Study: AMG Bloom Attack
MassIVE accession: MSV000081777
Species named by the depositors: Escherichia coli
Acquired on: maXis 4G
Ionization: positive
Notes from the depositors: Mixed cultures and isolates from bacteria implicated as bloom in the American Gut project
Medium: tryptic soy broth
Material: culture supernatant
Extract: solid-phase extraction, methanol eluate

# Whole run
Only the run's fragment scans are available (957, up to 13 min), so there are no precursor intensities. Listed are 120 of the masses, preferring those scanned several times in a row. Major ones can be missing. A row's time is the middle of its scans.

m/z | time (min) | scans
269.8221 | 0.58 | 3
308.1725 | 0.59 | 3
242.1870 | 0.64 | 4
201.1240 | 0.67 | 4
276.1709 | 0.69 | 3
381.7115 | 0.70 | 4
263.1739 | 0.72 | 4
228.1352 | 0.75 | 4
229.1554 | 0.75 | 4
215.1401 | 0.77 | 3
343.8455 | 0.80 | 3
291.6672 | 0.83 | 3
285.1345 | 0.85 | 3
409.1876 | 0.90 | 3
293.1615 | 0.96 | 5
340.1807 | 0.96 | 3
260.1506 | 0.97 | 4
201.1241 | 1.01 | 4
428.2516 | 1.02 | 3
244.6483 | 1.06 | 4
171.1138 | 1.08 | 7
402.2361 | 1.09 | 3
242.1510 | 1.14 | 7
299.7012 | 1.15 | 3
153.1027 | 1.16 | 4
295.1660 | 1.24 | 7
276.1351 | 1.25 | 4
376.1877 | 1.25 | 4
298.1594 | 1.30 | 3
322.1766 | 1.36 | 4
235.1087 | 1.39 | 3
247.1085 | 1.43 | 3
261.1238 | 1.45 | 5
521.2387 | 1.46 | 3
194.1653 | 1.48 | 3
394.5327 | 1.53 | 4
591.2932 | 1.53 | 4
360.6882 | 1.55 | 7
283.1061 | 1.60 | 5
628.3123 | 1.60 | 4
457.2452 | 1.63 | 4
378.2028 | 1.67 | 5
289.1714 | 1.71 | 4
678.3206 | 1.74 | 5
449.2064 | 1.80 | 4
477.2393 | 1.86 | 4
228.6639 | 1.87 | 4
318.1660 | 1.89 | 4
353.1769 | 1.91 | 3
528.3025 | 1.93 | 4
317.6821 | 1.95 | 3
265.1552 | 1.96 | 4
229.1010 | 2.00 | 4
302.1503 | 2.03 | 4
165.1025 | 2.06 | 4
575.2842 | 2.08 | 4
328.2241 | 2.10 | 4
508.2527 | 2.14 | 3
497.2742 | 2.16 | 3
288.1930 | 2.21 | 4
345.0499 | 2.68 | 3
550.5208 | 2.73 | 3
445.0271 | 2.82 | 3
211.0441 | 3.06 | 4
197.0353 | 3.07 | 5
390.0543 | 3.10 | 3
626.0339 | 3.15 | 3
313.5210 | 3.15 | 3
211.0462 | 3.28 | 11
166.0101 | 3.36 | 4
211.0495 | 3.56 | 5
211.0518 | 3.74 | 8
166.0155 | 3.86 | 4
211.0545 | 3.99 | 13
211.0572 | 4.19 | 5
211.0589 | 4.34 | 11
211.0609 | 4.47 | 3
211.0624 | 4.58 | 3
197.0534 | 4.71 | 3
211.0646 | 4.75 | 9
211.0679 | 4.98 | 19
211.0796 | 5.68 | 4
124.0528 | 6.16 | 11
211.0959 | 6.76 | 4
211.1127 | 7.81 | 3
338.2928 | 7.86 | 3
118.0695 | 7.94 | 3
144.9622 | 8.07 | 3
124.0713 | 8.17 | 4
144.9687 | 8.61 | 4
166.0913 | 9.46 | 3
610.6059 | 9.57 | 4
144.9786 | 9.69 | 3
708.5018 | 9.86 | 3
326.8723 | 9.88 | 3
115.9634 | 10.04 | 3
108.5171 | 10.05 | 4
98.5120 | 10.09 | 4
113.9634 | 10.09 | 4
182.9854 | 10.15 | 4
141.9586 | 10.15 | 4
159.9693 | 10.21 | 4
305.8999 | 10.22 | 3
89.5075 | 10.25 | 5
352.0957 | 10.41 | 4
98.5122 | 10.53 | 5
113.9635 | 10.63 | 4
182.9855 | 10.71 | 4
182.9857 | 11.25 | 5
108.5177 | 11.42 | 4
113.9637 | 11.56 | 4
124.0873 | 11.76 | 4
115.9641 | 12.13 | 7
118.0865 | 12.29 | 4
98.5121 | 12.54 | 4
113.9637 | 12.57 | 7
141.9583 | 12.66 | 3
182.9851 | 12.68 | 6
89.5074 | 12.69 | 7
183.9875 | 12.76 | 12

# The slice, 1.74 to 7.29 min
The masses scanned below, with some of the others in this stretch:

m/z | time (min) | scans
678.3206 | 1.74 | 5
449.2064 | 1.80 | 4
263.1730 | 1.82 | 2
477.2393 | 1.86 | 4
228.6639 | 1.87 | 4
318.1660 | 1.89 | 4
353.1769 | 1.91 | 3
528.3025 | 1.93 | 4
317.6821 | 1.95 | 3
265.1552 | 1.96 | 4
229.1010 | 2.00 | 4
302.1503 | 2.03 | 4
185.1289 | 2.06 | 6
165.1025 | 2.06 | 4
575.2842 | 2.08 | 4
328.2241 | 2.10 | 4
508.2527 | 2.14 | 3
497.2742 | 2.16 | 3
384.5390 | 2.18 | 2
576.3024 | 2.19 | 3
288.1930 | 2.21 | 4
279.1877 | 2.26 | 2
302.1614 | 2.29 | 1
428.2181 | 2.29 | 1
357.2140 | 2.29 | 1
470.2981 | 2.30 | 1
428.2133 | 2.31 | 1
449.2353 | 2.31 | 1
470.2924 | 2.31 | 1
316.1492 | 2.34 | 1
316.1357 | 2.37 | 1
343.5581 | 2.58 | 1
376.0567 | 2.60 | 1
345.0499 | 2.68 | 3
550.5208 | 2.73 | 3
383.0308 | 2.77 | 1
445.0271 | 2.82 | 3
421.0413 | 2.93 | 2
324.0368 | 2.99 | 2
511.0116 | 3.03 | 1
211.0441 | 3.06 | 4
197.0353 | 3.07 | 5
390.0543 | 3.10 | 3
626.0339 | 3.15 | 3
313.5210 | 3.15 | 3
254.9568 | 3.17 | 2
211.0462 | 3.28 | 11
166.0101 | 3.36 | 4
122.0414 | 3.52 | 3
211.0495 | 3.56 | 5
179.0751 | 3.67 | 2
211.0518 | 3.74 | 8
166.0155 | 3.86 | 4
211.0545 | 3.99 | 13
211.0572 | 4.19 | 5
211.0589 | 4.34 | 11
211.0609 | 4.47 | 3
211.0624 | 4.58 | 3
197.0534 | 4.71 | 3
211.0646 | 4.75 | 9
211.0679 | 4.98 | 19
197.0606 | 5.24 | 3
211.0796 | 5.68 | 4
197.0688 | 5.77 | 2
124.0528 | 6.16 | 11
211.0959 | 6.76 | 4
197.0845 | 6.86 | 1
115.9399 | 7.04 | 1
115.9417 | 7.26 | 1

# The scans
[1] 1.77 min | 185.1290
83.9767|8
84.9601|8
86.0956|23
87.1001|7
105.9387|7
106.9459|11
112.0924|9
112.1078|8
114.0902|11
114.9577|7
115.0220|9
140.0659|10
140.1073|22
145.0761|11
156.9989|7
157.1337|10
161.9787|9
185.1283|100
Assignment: Tentative composition C9H17N2O2+.

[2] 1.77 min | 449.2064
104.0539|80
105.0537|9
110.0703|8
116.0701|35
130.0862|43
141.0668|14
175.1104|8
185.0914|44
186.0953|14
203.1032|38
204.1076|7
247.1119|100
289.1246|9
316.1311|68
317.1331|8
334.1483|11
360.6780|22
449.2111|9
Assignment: Likely CSCCC(NC(=O)C(NC(=O)C(N)C(C)O)C(C)O)C(=O)N1CCCC1C(=O)O or a close isomer (C18H32N4O7S, [M+H]+). Likely class: Carboxylic acids and derivatives.
Peak formulas, by exact mass: 203.1032 C8H15N2O4+; 185.0914 C8H13N2O3+; 175.1104 C12H15O+; 141.0668 C6H9N2O2+; 130.0862 C6H12NO2+; 116.0701 C5H10NO2+; 110.0703 C5H8N3+; 105.0537 C4H9O3+; 104.0539 C4H10NS+

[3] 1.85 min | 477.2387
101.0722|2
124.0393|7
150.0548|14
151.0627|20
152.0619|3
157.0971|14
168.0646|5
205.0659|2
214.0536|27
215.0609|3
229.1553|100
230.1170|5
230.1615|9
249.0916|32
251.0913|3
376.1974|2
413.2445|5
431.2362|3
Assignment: C20H37N4O7S+; most likely C20H36N4O7S as [M+H]+. No structure assigned. Likely class: Polypeptides.
Peak formulas, by exact mass: 230.1170 C14H16NO2+; 229.1553 C11H21N2O3+; 214.0536 C9H12NO3S+; 168.0646 C8H10NO3+; 157.0971 C7H13N2O2+; 150.0548 C8H8NO2+; 124.0393 C6H6NO2+
Ranked candidates for C20H36N4O7S [M+H]+: CCC(C)C(NC(=O)C1CCCN1C(=O)C(CCS(C)=O)NC(=O)C(N)C(C)O)C(=O)O (in silico): 0.08; CC(C)CC(NC(=O)C1CCCN1C(=O)C(CCS(C)=O)NC(=O)C(N)C(C)O)C(=O)O (in silico): 0.03; not listed: 0.89

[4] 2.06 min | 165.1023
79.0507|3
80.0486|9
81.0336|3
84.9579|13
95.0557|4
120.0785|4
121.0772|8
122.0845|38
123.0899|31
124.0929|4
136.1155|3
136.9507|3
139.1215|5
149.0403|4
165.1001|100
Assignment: C9H13N2O+; most likely C9H12N2O as [M+H]+. No structure assigned. Likely class: Diazines.
Peak formulas, by exact mass: 165.1001 C9H13N2O+ (precursor); 123.0899 C7H11N2+ loss of C2H2O; 121.0772 C7H9N2+ loss of C2H4O; 81.0336 C5H5O+ loss of C4H8N2; 80.0486 C5H6N+ loss of C4H7NO

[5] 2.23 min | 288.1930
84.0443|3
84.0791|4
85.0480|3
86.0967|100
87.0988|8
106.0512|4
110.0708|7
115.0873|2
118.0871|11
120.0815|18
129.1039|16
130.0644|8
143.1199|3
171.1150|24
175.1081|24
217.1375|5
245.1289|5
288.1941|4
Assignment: C13H26N3O4+; most likely C13H25N3O4 as [M+H]+. No structure assigned. Likely class: Polypeptides.
Peak formulas, by exact mass: 288.1941 C13H26N3O4+ (precursor); 175.1081 C7H15N2O3+ loss of C6H11NO; 130.0644 C9H8N+; 120.0815 C8H10N+; 118.0871 C5H12NO2+ loss of C8H14N2O2; 110.0708 C5H8N3+ loss of C8H18O4; 106.0512 C3H8NO3+ loss of C10H18N2O; 86.0967 C5H12N+
Ranked candidates for C13H25N3O4 [M+H]+: Leu-Gly-Val, CC(C)CC(N)C(=O)NCC(=O)NC(C(=O)O)C(C)C: 0.28; Ile-Gly-Val, CCC(C)C(N)C(=O)NCC(=O)NC(C(=O)O)C(C)C: 0.17; not listed: 0.55

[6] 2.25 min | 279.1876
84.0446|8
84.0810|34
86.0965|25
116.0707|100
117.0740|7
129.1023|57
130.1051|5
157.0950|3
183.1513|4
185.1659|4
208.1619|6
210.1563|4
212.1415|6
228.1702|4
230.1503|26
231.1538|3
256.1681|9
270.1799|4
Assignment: Small ions: 116.0707 C5H10NO2+, 86.0965 C5H12N+, 84.0810 C5H10N+. No confident formula. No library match.

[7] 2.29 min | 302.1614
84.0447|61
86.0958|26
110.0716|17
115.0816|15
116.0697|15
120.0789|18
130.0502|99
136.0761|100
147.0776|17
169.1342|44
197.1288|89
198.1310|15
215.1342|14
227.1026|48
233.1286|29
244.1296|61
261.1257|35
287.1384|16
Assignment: Small ions: 116.0697 C5H10NO2+, 86.0958 C5H12N+, 84.0447 C4H6NO+. No confident formula. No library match.

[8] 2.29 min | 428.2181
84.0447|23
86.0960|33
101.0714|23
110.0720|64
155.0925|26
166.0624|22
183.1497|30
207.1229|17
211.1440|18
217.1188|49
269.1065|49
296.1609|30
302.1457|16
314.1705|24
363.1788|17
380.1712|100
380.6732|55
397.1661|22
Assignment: Small ions: 101.0714 C4H9N2O+, 86.0960 C5H12N+, 84.0447 C4H6NO+. No confident formula. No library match.

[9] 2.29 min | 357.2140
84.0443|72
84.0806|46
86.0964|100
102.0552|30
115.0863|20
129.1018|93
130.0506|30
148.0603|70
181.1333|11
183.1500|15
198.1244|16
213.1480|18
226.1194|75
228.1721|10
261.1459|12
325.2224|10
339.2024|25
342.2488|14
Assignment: C16H29N4O5+; most likely C16H28N4O5 as [M+H]+. No structure assigned.
Peak formulas, by exact mass: 339.2024 C16H27N4O4+ loss of H2O; 261.1459 C11H21N2O5+ loss of C5H8N2; 213.1480 C12H21O3+ loss of C4H8N4O2; 198.1244 C9H16N3O2+ loss of C7H13NO3; 183.1500 C10H19N2O+ loss of C6H10N2O4; 181.1333 C10H17N2O+ loss of C6H12N2O4; 148.0603 C5H10NO4+; 130.0506 C5H8NO3+; 129.1018 C6H13N2O+; 115.0863 C5H11N2O+; 102.0552 C4H8NO2+; 86.0964 C5H12N+; 84.0806 C5H10N+; 84.0443 C4H6NO+

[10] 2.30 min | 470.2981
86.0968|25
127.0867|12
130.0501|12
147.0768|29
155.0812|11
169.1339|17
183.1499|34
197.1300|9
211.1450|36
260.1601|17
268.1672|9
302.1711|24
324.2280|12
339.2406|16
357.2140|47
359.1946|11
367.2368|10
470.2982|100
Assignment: C22H40N5O6+; most likely C22H39N5O6 as [M+H]+. No structure assigned. Likely class: Polypeptides.
Peak formulas, by exact mass: 470.2982 C22H40N5O6+ (precursor); 324.2280 C17H30N3O3+ loss of C5H10N2O3; 302.1711 C13H24N3O5+ loss of C9H16N2O; 268.1672 C13H22N3O3+; 260.1601 C11H22N3O4+; 211.1450 C11H19N2O2+; 183.1499 C10H19N2O+; 169.1339 C9H17N2O+; 155.0812 C7H11N2O2+; 147.0768 C5H11N2O3+; 130.0501 C5H8NO3+; 127.0867 C6H11N2O+; 86.0968 C5H12N+

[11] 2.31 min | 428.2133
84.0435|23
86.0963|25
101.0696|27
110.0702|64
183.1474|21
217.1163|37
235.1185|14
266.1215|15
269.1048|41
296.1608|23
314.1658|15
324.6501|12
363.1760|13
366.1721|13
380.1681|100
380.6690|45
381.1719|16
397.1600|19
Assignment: Small ions: 101.0696 C4H9N2O+, 86.0963 C5H12N+. No confident formula. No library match.

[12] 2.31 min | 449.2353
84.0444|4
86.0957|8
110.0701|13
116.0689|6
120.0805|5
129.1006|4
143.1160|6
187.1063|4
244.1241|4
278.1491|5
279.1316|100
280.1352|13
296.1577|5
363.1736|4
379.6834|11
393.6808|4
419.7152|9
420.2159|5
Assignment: C22H33N4O6+; most likely C22H32N4O6 as [M+H]+. No structure assigned.
Peak formulas, by exact mass: 420.2159 C21H30N3O6+ loss of CH3N; 296.1577 C14H22N3O4+ loss of C8H11NO2; 278.1491 C14H20N3O3+ loss of C8H13NO3; 187.1063 C8H15N2O3+; 143.1160 C7H15N2O+; 129.1006 C6H13N2O+; 120.0805 C8H10N+; 110.0701 C5H8N3+; 86.0957 C5H12N+; 84.0444 C4H6NO+

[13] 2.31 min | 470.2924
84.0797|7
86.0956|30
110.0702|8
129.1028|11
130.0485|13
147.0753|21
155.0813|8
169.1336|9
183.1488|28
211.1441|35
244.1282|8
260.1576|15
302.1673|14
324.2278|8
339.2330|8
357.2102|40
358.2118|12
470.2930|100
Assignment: C22H40N5O6+; most likely C22H39N5O6 as [M+H]+. No structure assigned. Likely class: Polypeptides.
Peak formulas, by exact mass: 470.2930 C22H40N5O6+ (precursor); 357.2102 C16H29N4O5+ loss of C6H11NO; 324.2278 C17H30N3O3+ loss of C5H10N2O3; 302.1673 C13H24N3O5+ loss of C9H16N2O; 260.1576 C11H22N3O4+; 244.1282 C10H18N3O4+; 211.1441 C11H19N2O2+; 183.1488 C10H19N2O+; 169.1336 C9H17N2O+; 155.0813 C7H11N2O2+; 147.0753 C5H11N2O3+; 130.0485 C5H8NO3+; 129.1028 C6H13N2O+; 110.0702 C5H8N3+; 86.0956 C5H12N+; 84.0797 C5H10N+

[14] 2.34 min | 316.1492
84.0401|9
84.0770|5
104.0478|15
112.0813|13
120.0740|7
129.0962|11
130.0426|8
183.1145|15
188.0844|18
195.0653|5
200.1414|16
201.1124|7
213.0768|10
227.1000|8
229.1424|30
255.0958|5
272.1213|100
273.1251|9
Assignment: Tentative formulas, best first: C13H22N3O6+, score 0.12. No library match.

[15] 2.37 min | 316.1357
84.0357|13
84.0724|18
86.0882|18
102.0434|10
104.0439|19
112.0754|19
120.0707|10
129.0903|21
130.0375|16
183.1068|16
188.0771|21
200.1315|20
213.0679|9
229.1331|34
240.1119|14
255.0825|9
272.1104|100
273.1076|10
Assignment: Tentative composition C21H18NO2+. May be an in-source fragment. Much of the strong signal is not assigned to this ion.

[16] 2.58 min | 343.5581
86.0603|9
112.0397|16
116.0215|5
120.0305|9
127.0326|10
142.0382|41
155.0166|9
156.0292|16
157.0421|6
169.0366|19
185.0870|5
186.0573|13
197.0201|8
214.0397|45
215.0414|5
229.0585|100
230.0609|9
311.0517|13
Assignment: Small ions: 112.0397 C5H6NO2+, 86.0603 C4H8NO+. No confident formula. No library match.

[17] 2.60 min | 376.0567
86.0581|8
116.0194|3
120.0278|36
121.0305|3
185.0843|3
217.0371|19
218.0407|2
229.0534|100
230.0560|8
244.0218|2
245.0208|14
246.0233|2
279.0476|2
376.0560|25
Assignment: No confident formula. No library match.

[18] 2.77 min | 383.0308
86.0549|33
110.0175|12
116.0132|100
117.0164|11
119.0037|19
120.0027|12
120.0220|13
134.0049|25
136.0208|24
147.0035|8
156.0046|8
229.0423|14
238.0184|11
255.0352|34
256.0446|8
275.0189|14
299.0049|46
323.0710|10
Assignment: Tentative formulas, best first: C11H16N2O9PS+, score 0.20. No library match.

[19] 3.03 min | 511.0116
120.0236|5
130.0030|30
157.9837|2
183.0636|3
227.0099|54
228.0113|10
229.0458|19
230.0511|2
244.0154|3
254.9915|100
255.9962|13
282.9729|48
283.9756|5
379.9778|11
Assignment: Tentative formulas, best first: C19H15N2O11S2+, score 0.12. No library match.

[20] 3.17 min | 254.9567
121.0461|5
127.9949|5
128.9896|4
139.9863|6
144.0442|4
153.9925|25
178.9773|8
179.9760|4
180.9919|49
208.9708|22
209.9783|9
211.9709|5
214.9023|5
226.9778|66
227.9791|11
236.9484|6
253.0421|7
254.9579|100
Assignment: Likely inorganic or metal-containing ion.

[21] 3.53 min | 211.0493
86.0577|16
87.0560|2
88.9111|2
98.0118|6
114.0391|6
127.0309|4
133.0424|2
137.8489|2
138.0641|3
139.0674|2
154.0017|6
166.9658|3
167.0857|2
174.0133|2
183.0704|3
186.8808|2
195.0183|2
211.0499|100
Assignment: Small ions: 87.0560 C3H7N2O+. No confident formula. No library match.

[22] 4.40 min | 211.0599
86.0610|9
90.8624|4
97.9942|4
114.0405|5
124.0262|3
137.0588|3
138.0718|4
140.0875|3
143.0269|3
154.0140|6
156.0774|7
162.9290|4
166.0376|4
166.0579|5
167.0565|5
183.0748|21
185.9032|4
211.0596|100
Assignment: Precursor loses CH3NO to 166.0376, C2H2O3 to 137.0588. No confident formula. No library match.

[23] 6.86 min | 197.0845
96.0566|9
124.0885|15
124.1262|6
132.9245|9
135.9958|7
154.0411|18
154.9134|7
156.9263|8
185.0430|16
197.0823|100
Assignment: [M+H]+ of C10H13ClN2; best candidate, uncertain: 1-(3-Chlorophenyl)piperazine, Clc1cccc(N2CCNCC2)c1.

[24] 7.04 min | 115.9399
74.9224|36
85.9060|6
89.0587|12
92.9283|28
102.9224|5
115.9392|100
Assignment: Likely inorganic or metal-containing ion.

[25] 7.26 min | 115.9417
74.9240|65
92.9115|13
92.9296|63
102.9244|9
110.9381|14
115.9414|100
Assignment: Likely inorganic or metal-containing ion.

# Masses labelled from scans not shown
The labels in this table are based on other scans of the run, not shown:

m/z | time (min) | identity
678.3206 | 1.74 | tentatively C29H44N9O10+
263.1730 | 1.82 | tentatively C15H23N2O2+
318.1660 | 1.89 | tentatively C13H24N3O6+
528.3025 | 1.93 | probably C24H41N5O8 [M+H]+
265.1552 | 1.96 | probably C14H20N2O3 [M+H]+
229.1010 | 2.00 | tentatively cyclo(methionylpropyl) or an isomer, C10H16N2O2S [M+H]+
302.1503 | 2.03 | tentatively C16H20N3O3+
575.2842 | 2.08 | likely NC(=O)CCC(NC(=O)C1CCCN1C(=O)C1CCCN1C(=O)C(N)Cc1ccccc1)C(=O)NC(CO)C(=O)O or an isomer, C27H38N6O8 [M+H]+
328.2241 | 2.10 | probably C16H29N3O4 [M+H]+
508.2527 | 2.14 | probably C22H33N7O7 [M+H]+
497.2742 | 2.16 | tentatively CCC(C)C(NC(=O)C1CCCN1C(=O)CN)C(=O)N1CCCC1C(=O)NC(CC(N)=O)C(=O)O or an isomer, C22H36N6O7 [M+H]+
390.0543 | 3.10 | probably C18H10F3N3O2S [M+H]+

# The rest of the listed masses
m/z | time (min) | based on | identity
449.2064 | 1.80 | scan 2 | likely CSCCC(NC(=O)C(NC(=O)C(N)C(C)O)C(C)O)C(=O)N1CCCC1C(=O)O or an isomer, C18H32N4O7S [M+H]+
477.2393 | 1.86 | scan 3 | probably C20H36N4O7S [M+H]+
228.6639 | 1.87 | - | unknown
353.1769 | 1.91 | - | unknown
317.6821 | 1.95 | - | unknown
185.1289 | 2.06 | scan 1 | tentatively C9H17N2O2+
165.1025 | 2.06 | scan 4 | probably C9H12N2O [M+H]+
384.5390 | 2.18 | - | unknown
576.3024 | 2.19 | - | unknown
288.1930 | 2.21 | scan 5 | probably C13H25N3O4 [M+H]+
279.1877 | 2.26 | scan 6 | unknown
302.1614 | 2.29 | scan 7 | unknown
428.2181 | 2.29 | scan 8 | unknown
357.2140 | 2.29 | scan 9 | probably C16H28N4O5 [M+H]+
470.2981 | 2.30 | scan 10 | probably C22H39N5O6 [M+H]+
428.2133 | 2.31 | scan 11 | unknown
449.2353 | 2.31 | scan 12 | probably C22H32N4O6 [M+H]+
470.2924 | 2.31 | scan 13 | probably C22H39N5O6 [M+H]+
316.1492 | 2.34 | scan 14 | unknown
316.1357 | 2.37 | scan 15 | tentatively C21H18NO2+ (the spectrum may be mixed)
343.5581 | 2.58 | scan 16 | unknown
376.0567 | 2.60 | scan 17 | unknown
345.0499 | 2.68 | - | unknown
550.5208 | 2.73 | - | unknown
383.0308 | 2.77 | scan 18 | unknown
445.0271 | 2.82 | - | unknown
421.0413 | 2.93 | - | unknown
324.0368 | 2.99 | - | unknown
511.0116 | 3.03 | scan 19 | unknown
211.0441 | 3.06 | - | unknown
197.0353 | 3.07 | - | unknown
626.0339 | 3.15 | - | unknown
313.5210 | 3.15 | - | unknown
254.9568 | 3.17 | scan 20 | probably an inorganic or metal-containing ion
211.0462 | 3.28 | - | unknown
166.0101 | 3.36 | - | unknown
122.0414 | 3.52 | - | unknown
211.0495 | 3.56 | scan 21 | unknown
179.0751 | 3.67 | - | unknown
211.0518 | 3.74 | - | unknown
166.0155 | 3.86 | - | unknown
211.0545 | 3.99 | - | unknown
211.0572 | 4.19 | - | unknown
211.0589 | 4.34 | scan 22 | unknown
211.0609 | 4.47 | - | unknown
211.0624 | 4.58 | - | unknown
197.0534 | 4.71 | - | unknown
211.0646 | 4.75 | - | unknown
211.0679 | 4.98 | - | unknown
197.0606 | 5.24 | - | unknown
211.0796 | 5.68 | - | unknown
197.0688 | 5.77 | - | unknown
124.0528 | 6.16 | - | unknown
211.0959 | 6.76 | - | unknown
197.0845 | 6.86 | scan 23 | tentatively 1-(3-Chlorophenyl)piperazine, C10H13ClN2 [M+H]+
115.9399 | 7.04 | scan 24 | probably an inorganic or metal-containing ion
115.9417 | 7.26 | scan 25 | probably an inorganic or metal-containing ion